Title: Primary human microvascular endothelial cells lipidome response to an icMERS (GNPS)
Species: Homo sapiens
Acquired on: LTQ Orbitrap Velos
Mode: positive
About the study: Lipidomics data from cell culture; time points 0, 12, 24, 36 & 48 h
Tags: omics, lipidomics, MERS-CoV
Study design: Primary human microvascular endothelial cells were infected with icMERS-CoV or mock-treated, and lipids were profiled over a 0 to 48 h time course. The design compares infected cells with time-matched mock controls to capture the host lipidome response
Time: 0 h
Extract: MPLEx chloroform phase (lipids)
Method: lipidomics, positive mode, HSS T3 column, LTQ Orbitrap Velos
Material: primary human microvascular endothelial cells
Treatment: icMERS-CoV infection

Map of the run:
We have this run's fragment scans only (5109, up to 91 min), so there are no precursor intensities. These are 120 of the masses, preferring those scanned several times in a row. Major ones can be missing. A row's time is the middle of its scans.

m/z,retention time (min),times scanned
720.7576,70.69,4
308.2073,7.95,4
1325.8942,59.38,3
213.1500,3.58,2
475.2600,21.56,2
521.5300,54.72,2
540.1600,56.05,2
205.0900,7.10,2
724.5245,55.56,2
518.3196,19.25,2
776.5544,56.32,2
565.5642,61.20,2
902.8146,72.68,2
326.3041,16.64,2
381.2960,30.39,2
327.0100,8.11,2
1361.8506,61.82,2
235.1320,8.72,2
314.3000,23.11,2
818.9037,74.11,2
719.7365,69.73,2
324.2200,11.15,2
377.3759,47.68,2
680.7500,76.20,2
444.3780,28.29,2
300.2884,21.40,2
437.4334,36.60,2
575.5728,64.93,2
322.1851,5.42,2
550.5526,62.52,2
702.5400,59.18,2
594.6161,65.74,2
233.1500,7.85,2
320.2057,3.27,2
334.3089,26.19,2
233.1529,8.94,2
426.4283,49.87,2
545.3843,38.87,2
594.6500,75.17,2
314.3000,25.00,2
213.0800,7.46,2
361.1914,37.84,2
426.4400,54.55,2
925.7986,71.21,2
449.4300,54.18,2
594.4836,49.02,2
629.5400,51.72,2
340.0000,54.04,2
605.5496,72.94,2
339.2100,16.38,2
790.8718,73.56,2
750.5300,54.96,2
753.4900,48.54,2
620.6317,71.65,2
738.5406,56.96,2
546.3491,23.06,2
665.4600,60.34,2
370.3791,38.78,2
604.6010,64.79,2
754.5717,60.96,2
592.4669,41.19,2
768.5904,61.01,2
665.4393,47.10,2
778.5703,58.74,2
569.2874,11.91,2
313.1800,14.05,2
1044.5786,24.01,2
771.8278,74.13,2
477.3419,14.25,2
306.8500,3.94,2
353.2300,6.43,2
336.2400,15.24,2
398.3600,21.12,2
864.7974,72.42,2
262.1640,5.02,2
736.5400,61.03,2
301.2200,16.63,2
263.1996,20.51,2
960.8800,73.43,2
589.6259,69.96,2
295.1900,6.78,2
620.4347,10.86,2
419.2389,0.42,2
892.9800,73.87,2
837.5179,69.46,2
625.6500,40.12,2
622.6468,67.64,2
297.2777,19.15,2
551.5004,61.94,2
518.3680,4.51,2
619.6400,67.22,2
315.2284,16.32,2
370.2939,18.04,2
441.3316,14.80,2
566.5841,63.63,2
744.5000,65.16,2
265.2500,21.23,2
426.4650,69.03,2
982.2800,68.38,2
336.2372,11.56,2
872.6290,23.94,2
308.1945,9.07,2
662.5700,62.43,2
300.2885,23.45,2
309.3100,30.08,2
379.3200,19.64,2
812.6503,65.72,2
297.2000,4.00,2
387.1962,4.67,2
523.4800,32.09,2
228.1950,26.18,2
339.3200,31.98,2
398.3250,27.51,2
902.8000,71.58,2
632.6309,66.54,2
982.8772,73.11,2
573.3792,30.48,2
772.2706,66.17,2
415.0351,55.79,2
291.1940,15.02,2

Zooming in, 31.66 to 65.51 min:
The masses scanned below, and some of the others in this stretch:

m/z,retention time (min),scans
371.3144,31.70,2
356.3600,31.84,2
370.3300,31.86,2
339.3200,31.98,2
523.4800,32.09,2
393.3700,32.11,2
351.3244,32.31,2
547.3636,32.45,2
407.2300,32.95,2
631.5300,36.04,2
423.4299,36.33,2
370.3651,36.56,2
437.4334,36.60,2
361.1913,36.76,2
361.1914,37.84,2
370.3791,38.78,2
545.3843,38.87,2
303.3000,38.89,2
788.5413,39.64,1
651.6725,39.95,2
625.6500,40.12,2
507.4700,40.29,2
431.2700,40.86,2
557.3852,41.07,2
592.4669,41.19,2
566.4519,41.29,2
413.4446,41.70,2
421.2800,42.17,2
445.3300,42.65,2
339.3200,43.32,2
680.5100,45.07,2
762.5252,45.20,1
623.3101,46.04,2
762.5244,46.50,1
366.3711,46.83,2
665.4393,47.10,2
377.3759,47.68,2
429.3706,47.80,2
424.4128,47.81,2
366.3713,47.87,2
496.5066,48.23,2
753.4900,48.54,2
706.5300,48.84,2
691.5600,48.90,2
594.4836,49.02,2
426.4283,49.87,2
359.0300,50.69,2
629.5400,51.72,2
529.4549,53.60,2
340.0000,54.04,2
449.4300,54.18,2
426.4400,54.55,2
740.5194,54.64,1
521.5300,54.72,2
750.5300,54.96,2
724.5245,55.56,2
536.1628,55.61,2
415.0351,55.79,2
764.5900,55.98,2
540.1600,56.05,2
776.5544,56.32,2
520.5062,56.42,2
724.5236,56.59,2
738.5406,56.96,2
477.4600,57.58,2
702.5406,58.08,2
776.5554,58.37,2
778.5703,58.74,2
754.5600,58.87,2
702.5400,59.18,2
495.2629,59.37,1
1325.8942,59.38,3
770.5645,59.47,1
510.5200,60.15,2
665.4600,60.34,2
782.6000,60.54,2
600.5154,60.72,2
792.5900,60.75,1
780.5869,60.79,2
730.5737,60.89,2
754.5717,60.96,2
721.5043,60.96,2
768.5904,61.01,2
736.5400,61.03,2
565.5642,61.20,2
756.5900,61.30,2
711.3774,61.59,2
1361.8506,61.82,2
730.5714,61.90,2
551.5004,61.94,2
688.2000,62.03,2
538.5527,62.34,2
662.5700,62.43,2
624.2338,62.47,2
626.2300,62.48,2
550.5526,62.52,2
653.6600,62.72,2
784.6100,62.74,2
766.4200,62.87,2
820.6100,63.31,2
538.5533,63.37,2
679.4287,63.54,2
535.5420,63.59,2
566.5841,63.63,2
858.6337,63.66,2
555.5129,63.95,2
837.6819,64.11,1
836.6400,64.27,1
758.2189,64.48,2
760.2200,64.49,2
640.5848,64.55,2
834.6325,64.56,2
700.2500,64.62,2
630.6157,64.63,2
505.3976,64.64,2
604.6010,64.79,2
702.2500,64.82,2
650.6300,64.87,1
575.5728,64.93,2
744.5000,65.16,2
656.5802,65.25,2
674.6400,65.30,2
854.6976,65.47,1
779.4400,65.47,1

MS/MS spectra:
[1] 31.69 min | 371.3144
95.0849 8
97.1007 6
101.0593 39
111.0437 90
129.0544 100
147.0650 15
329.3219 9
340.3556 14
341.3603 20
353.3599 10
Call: Low-mass fragments fit 147.0650 C6H11O4+, 129.0544 C6H9O3+, 111.0437 C6H7O2+, 101.0593 C5H9O2+, 97.1007 C7H13+, 95.0849 C7H11+. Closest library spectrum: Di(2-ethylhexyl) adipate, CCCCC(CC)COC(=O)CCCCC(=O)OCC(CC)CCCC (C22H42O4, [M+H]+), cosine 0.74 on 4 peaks; too weak to name it.

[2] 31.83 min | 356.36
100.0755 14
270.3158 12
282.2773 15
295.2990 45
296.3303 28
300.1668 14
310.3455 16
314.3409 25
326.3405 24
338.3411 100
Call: Low-mass fragments fit 100.0755 C5H10NO+.

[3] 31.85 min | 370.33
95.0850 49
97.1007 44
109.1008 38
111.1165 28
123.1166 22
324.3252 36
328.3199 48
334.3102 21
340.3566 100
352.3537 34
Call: Low-mass fragments fit 123.1166 C9H15+, 111.1165 C8H15+, 109.1008 C8H13+, 97.1007 C7H13+, 95.0850 C7H11+.

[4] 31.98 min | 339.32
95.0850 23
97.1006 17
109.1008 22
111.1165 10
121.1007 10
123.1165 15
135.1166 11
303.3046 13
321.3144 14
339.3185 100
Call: Low-mass fragments fit 135.1166 C10H15+, 123.1165 C9H15+, 121.1007 C9H13+, 111.1165 C8H15+, 109.1008 C8H13+, 97.1006 C7H13+, 95.0850 C7H11+.

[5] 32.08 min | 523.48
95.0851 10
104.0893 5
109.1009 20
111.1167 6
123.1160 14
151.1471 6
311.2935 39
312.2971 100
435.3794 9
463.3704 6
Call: Low-mass fragments fit 151.1471 C11H19+, 123.1160 C9H15+, 111.1167 C8H15+, 109.1009 C8H13+, 95.0851 C7H11+.

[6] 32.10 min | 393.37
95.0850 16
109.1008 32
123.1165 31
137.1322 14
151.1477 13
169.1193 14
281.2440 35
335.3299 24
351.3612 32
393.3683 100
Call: Low-mass fragments fit 151.1477 C11H19+, 137.1322 C10H17+, 123.1165 C9H15+, 109.1008 C8H13+, 95.0850 C7H11+.

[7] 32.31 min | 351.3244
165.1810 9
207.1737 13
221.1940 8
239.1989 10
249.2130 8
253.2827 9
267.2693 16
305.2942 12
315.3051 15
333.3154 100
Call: No confident match or formula.

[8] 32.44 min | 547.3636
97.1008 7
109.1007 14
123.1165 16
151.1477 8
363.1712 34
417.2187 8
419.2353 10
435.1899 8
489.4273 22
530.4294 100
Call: Low-mass fragments fit 151.1477 C11H19+, 123.1165 C9H15+, 109.1007 C8H13+, 97.1008 C7H13+.

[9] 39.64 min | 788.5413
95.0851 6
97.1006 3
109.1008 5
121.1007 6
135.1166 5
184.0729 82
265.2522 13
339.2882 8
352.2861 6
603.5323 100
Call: Lipid: PS 36:2 (C42H78NO10P, [M+H]+).
Peak formulas, by exact mass:
95.0851: C7H11+
109.1008: C8H13+
121.1007: C9H13+
135.1166: C10H15+
265.2522: C18H33O+
339.2882: C21H39O3+
603.5323: C39H71O4+

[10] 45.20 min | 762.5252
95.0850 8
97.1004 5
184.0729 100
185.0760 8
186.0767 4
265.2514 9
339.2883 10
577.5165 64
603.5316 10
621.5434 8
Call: [M+H]+ of PS 34:1, C40H76NO10P (rule-based lipid annotation). Only the total of carbons and double bonds is known.
Peak formulas, by exact mass:
95.0850: C7H11+
97.1004: C7H13+
265.2514: C18H33O+
339.2883: C21H39O3+
577.5165: C37H69O4+
603.5316: C39H71O4+
621.5434: C39H73O5+

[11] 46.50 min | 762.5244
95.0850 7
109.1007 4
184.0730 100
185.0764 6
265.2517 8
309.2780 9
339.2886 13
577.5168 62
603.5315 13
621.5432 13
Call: [M+H]+ of PS 34:1, C40H76NO10P (rule-based lipid annotation).
Peak formulas, by exact mass:
95.0850: C7H11+
265.2517: C18H33O+
309.2780: C20H37O2+
339.2886: C21H39O3+
577.5168: C37H69O4+
603.5315: C39H71O4+
621.5432: C39H73O5+

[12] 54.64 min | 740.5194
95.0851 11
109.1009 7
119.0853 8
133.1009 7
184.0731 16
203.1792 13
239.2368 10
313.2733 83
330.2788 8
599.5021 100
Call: Formula only (level 4): ion C41H75NO8P+; adduct uncertain.
Peak formulas, by exact mass:
95.0851: C7H11+
109.1009: C8H13+
119.0853: C9H11+
133.1009: C10H13+
184.0731: C5H15NO4P+
203.1792: C15H23+
239.2368: C16H31O+
313.2733: C19H37O3+
330.2788: C22H36NO+
599.5021: C39H67O4+

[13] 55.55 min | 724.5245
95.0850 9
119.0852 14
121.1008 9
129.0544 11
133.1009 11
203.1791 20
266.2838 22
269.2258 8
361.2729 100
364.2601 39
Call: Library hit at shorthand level: PE O-36:5 | C41H74NO7P | [M+H]+. (ether phosphatidylethanolamine).
Peak formulas, by exact mass:
95.0850: C7H11+
119.0852: C9H11+
121.1008: C9H13+
129.0544: C6H9O3+
133.1009: C10H13+
203.1791: C15H23+
266.2838: C18H36N+
269.2258: C20H29+
361.2729: C23H37O3+
364.2601: C18H39NO4P+

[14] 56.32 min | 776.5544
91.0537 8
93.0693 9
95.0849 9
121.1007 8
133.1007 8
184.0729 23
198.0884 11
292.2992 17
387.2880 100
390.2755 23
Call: Level 3: C45H78NO7P | [M+H]+ | PE O-40:7 or isomer. (ether phosphatidylethanolamine).
Peak formulas, by exact mass:
91.0537: C7H7+
93.0693: C7H9+
95.0849: C7H11+
121.1007: C9H13+
133.1007: C10H13+
184.0729: C5H15NO4P+
292.2992: C20H38N+
387.2880: C25H39O3+
390.2755: C20H41NO4P+

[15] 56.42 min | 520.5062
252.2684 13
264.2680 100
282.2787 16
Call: [M+H-H2O]+ of Cer 18:1;O2/16:0, C34H67NO3 (rule-based lipid annotation). Double-bond positions are not determined.
Peak formulas, by exact mass:
252.2684: C17H34N+
264.2680: C18H34N+
282.2787: C18H36NO+

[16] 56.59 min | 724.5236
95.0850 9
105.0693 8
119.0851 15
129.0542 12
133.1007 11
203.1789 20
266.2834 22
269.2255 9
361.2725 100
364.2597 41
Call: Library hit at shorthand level: PE O-36:5 | C41H74NO7P | [M+H]+. Only the total of carbons and double bonds is known. (ether phosphatidylethanolamine).
Peak formulas, by exact mass:
95.0850: C7H11+
105.0693: C8H9+
119.0851: C9H11+
129.0542: C6H9O3+
133.1007: C10H13+
203.1789: C15H23+
266.2834: C18H36N+
269.2255: C20H29+
361.2725: C23H37O3+
364.2597: C18H39NO4P+

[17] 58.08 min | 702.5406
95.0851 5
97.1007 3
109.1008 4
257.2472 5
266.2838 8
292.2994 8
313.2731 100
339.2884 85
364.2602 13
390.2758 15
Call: PE O-34:2, C39H76NO7P, [M+H]+ (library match). Sum composition; the individual chains are not resolved. (ether phosphatidylethanolamine).
Peak formulas, by exact mass:
95.0851: C7H11+
97.1007: C7H13+
109.1008: C8H13+
257.2472: C16H33O2+
266.2838: C18H36N+
292.2994: C20H38N+
313.2731: C19H37O3+
339.2884: C21H39O3+
364.2602: C18H39NO4P+
390.2758: C20H41NO4P+

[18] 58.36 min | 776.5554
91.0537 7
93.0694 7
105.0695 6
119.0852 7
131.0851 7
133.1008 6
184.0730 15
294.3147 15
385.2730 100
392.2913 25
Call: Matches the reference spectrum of PE O-40:7: C45H78NO7P, ion [M+H]+. Only the total of carbons and double bonds is known. Compound class: ether phosphatidylethanolamine.
Peak formulas, by exact mass:
91.0537: C7H7+
93.0694: C7H9+
105.0695: C8H9+
119.0852: C9H11+
131.0851: C10H11+
133.1008: C10H13+
184.0730: C5H15NO4P+
294.3147: C20H40N+
385.2730: C25H37O3+
392.2913: C20H43NO4P+

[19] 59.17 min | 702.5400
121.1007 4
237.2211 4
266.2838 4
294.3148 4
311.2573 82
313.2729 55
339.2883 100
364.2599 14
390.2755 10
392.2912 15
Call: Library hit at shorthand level: PE O-34:2 | C39H76NO7P | [M+H]+. Sum composition; the individual chains are not resolved. Class: ether phosphatidylethanolamine.
Peak formulas, by exact mass:
121.1007: C9H13+
237.2211: C16H29O+
266.2838: C18H36N+
294.3148: C20H40N+
311.2573: C19H35O3+
313.2729: C19H37O3+
339.2883: C21H39O3+
364.2599: C18H39NO4P+
390.2755: C20H41NO4P+
392.2912: C20H43NO4P+

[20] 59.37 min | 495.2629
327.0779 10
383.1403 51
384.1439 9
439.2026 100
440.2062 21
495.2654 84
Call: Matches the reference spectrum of Tris(tert-butylphenyl) phosphate. Formula C30H39O4P, ion [M+H]+, structure CC(C)(C)c1ccccc1OP(=O)(Oc1ccccc1C(C)(C)C)Oc1ccccc1C(C)(C)C.
Peak formulas, by exact mass:
327.0779: C18H16O4P+
383.1403: C22H24O4P+
439.2026: C26H32O4P+
495.2654: C30H40O4P+ (precursor)

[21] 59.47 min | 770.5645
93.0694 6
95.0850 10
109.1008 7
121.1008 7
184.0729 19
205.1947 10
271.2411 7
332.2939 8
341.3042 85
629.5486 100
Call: The ion is best explained as C43H81NO8P+.
Peak formulas, by exact mass:
93.0694: C7H9+
95.0850: C7H11+
109.1008: C8H13+
121.1008: C9H13+
184.0729: C5H15NO4P+
205.1947: C15H25+
271.2411: C20H31+
332.2939: C22H38NO+
341.3042: C21H41O3+
629.5486: C41H73O4+

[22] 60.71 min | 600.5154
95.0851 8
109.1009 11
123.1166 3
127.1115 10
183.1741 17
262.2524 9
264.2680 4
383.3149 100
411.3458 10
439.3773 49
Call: Lipid: TG 32:0 (C35H66O6, [M+NH4]+).
Peak formulas, by exact mass:
95.0851: C7H11+
109.1009: C8H13+
127.1115: C8H15O+
183.1741: C12H23O+
262.2524: C18H32N+
383.3149: C23H43O4+
411.3458: C25H47O4+
439.3773: C27H51O4+

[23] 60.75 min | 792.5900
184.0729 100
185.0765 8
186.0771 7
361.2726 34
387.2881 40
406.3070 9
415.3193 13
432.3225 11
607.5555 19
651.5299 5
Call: [M+H]+ of PC O-38:6, C46H82NO7P (rule-based lipid annotation). Sum composition; the individual chains are not resolved.
Peak formulas, by exact mass:
184.0729: C5H15NO4P+
361.2726: C23H37O3+
387.2881: C25H39O3+
406.3070: C21H45NO4P+
415.3193: C27H43O3+
432.3225: C23H47NO4P+
651.5299: C36H76O7P+

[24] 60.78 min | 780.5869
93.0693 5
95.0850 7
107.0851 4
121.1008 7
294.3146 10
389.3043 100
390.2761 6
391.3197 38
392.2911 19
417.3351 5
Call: PE O-40:5, C45H82NO7P, [M+H]+ (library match). Class: ether phosphatidylethanolamine.
Peak formulas, by exact mass:
93.0693: C7H9+
95.0850: C7H11+
107.0851: C8H11+
121.1008: C9H13+
294.3146: C20H40N+
389.3043: C25H41O3+
391.3197: C25H43O3+
392.2911: C20H43NO4P+
417.3351: C27H45O3+

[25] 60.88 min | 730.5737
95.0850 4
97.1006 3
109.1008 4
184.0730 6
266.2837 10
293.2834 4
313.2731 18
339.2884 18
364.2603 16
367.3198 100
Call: C41H80NO7P, seen as [M+H]+: PE O-36:2. Only the total of carbons and double bonds is known. Belongs to ether phosphatidylethanolamine.
Peak formulas, by exact mass:
95.0850: C7H11+
97.1006: C7H13+
109.1008: C8H13+
184.0730: C5H15NO4P+
266.2837: C18H36N+
293.2834: C20H37O+
313.2731: C19H37O3+
339.2884: C21H39O3+
364.2603: C18H39NO4P+
367.3198: C23H43O3+

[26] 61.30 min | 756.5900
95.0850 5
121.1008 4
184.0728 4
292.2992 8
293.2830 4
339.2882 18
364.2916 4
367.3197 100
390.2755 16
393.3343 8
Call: [M+H]+ of C43H82NO7P. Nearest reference: PE O-38:3; the fit is partial. Sum composition; the individual chains are not resolved. Belongs to ether phosphatidylethanolamine.
Peak formulas, by exact mass:
95.0850: C7H11+
292.2992: C20H38N+
293.2830: C20H37O+
339.2882: C21H39O3+
367.3197: C23H43O3+
390.2755: C20H41NO4P+
393.3343: C25H45O3+

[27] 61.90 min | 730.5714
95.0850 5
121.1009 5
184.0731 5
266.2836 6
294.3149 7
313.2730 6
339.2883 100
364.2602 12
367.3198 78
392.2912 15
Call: [M+H]+ of PE O-36:2, C41H80NO7P; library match, given at the level the spectrum supports. Sum composition; the individual chains are not resolved. Compound class: ether phosphatidylethanolamine.
Peak formulas, by exact mass:
95.0850: C7H11+
121.1009: C9H13+
184.0731: C5H15NO4P+
266.2836: C18H36N+
294.3149: C20H40N+
313.2730: C19H37O3+
339.2883: C21H39O3+
364.2602: C18H39NO4P+
367.3198: C23H43O3+
392.2912: C20H43NO4P+

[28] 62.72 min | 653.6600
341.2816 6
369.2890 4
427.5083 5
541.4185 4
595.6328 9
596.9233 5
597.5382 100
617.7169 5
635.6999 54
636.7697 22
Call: Likely inorganic or metal-containing ion. (p = 0.65)

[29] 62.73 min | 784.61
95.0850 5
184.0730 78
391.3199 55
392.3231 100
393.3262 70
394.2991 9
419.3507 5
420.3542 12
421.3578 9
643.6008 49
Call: Ion formula probably C45H85NO7P+. What was isolated is the M+2 isotope of that ion. (p = 0.62)

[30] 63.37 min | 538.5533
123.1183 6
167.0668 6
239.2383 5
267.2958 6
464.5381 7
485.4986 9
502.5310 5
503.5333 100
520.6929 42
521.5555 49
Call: Likely inorganic or metal-containing ion. (p = 0.80)

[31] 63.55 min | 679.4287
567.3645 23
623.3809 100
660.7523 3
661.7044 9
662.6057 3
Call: Unassigned.

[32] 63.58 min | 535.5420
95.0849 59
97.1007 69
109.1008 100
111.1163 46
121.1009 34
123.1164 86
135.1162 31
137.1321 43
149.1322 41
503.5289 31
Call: Low-mass fragments fit 149.1322 C11H17+, 137.1321 C10H17+, 135.1162 C10H15+, 123.1164 C9H15+, 121.1009 C9H13+, 111.1163 C8H15+, 109.1008 C8H13+, 97.1007 C7H13+, 95.0849 C7H11+.

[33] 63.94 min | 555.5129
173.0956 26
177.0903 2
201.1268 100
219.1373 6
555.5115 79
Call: No annotation.

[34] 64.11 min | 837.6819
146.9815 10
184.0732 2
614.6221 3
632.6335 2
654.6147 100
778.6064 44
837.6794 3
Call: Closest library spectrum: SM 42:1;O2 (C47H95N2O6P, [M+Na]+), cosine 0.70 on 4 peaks; too weak to name it.

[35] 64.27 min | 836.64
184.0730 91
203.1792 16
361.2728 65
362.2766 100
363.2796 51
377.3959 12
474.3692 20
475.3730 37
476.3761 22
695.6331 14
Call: Ion formula probably C49H89NO7P+. What was isolated is the M+2 isotope of that ion. (p = 0.58)

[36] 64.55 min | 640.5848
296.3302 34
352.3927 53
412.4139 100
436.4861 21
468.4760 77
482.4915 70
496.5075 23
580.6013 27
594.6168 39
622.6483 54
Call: The ion is best explained as C39H78NO5+.
Peak formulas, by exact mass:
296.3302: C20H42N+
352.3927: C24H50N+
412.4139: C26H54NO2+
436.4861: C30H62N+
468.4760: C30H62NO2+
482.4915: C31H64NO2+
496.5075: C32H66NO2+

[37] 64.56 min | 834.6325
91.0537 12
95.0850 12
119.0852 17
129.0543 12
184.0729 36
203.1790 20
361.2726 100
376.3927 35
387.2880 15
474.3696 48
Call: Low-mass fragments fit 129.0543 C6H9O3+, 119.0852 C9H11+, 95.0850 C7H11+, 91.0537 C7H7+.

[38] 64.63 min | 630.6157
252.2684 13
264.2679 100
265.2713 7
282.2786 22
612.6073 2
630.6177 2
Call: Lipid: Cer 18:1;O2/24:1 (C42H81NO3, [M+H-H2O]+).
Peak formulas, by exact mass:
252.2684: C17H34N+
264.2679: C18H34N+
282.2786: C18H36NO+
630.6177: C42H80NO2+ (precursor)

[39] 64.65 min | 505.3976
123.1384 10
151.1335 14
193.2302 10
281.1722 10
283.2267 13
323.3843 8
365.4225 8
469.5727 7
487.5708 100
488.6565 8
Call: Likely siloxane background ion. A better scan would help confirm this. (p = 0.93)

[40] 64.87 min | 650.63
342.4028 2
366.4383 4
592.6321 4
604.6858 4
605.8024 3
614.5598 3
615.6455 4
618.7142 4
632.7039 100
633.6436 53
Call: Likely inorganic or metal-containing ion. (p = 0.65)

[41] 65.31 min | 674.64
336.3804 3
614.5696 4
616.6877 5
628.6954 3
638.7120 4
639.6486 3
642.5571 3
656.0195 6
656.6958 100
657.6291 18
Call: Likely inorganic or metal-containing ion. (p = 0.65)

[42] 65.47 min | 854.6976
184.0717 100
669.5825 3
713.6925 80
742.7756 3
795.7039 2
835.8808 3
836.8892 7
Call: [M+H]+ of PC O-42:3, C50H96NO7P (rule-based lipid annotation). Sum composition; the individual chains are not resolved.
Peak formulas, by exact mass:
713.6925: C45H94O3P+

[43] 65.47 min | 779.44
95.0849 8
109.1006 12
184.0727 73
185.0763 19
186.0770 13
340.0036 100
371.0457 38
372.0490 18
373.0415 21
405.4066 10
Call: Low-mass fragments fit 109.1006 C8H13+, 95.0849 C7H11+.

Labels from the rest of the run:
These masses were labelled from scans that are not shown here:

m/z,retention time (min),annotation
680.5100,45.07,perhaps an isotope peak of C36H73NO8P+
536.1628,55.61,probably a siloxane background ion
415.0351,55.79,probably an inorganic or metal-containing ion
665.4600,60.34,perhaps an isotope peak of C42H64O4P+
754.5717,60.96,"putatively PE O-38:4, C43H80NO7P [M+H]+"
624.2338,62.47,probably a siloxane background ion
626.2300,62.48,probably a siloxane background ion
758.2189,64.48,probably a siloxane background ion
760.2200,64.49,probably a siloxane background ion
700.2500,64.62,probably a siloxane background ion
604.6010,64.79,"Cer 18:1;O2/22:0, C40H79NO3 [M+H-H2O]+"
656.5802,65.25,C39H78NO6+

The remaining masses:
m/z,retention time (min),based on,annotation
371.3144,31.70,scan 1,unknown
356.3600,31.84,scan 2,unknown
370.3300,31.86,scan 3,unknown
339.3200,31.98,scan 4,unknown
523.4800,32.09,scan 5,unknown
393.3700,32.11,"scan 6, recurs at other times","unknown (perhaps background, or a peak's tail)"
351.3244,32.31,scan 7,unknown
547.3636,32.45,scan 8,unknown
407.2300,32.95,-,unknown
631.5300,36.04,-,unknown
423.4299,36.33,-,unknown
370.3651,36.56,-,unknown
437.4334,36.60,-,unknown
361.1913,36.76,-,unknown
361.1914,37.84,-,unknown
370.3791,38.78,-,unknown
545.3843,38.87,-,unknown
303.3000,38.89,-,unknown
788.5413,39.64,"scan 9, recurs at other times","PS 36:2, C42H78NO10P [M+H]+ (perhaps background, or a peak's tail)"
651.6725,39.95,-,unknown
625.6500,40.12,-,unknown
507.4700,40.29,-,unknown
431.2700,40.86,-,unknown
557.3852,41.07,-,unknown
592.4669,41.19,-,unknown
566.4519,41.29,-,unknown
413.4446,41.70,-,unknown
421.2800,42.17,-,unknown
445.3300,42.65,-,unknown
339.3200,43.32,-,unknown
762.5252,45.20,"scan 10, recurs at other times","PS 34:1, C40H76NO10P [M+H]+ (perhaps background, or a peak's tail)"
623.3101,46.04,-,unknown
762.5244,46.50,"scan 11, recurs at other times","PS 34:1, C40H76NO10P [M+H]+ (perhaps background, or a peak's tail)"
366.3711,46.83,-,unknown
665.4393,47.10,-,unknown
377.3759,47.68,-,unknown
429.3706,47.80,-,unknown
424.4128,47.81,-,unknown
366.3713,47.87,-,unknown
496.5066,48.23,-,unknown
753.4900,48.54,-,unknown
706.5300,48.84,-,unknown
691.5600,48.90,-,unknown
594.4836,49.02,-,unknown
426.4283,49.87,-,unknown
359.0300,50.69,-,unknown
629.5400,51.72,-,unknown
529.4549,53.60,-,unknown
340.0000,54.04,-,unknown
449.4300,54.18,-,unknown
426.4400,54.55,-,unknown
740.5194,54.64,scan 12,C41H75NO8P+
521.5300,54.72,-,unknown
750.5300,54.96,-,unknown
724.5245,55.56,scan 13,"putatively PE O-36:5, C41H74NO7P [M+H]+"
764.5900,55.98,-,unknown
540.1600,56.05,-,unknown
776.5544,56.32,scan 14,"tentatively PE O-40:7 or an isomer, C45H78NO7P [M+H]+"
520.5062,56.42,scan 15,"Cer 18:1;O2/16:0, C34H67NO3 [M+H-H2O]+"
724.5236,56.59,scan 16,"putatively PE O-36:5, C41H74NO7P [M+H]+"
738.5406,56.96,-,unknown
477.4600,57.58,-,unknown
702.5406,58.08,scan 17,"putatively PE O-34:2, C39H76NO7P [M+H]+"
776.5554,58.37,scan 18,"putatively PE O-40:7, C45H78NO7P [M+H]+"
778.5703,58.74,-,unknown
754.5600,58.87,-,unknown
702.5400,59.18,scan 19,"putatively PE O-34:2, C39H76NO7P [M+H]+"
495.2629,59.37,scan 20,"putatively Tris(tert-butylphenyl) phosphate, C30H39O4P [M+H]+, usually a lab contaminant"
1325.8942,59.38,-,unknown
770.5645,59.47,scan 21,C43H81NO8P+
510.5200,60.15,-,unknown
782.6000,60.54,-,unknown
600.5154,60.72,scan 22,"TG 32:0, C35H66O6 [M+NH4]+"
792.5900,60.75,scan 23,"PC O-38:6, C46H82NO7P [M+H]+"
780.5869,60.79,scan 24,"putatively PE O-40:5, C45H82NO7P [M+H]+"
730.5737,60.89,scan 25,"putatively PE O-36:2, C41H80NO7P [M+H]+"
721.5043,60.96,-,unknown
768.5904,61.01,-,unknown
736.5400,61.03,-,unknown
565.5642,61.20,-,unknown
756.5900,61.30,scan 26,"tentatively PE O-38:3 or an isomer, C43H82NO7P [M+H]+"
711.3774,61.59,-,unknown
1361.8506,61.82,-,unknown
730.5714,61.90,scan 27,"putatively PE O-36:2, C41H80NO7P [M+H]+"
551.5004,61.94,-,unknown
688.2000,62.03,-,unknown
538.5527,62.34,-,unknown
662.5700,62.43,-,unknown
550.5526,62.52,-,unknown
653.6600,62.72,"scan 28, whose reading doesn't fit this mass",unknown
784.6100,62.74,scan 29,perhaps an isotope peak of C45H85NO7P+
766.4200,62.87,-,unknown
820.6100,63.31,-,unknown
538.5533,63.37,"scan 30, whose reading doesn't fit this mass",unknown
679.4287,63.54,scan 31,unknown
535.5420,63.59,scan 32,unknown
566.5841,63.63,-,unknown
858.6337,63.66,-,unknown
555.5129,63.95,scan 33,unknown
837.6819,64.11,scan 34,unknown
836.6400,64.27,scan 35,perhaps an isotope peak of C49H89NO7P+
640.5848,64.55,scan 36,C39H78NO5+
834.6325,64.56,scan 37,unknown
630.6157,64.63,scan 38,"Cer 18:1;O2/24:1, C42H81NO3 [M+H-H2O]+"
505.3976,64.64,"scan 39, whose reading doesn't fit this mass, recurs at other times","unknown (perhaps background, or a peak's tail)"
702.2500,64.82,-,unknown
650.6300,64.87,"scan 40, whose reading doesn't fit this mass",unknown
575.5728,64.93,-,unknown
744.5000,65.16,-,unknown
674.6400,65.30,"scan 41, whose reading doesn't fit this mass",unknown
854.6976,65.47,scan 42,"PC O-42:3, C50H96NO7P [M+H]+"
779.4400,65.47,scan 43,unknown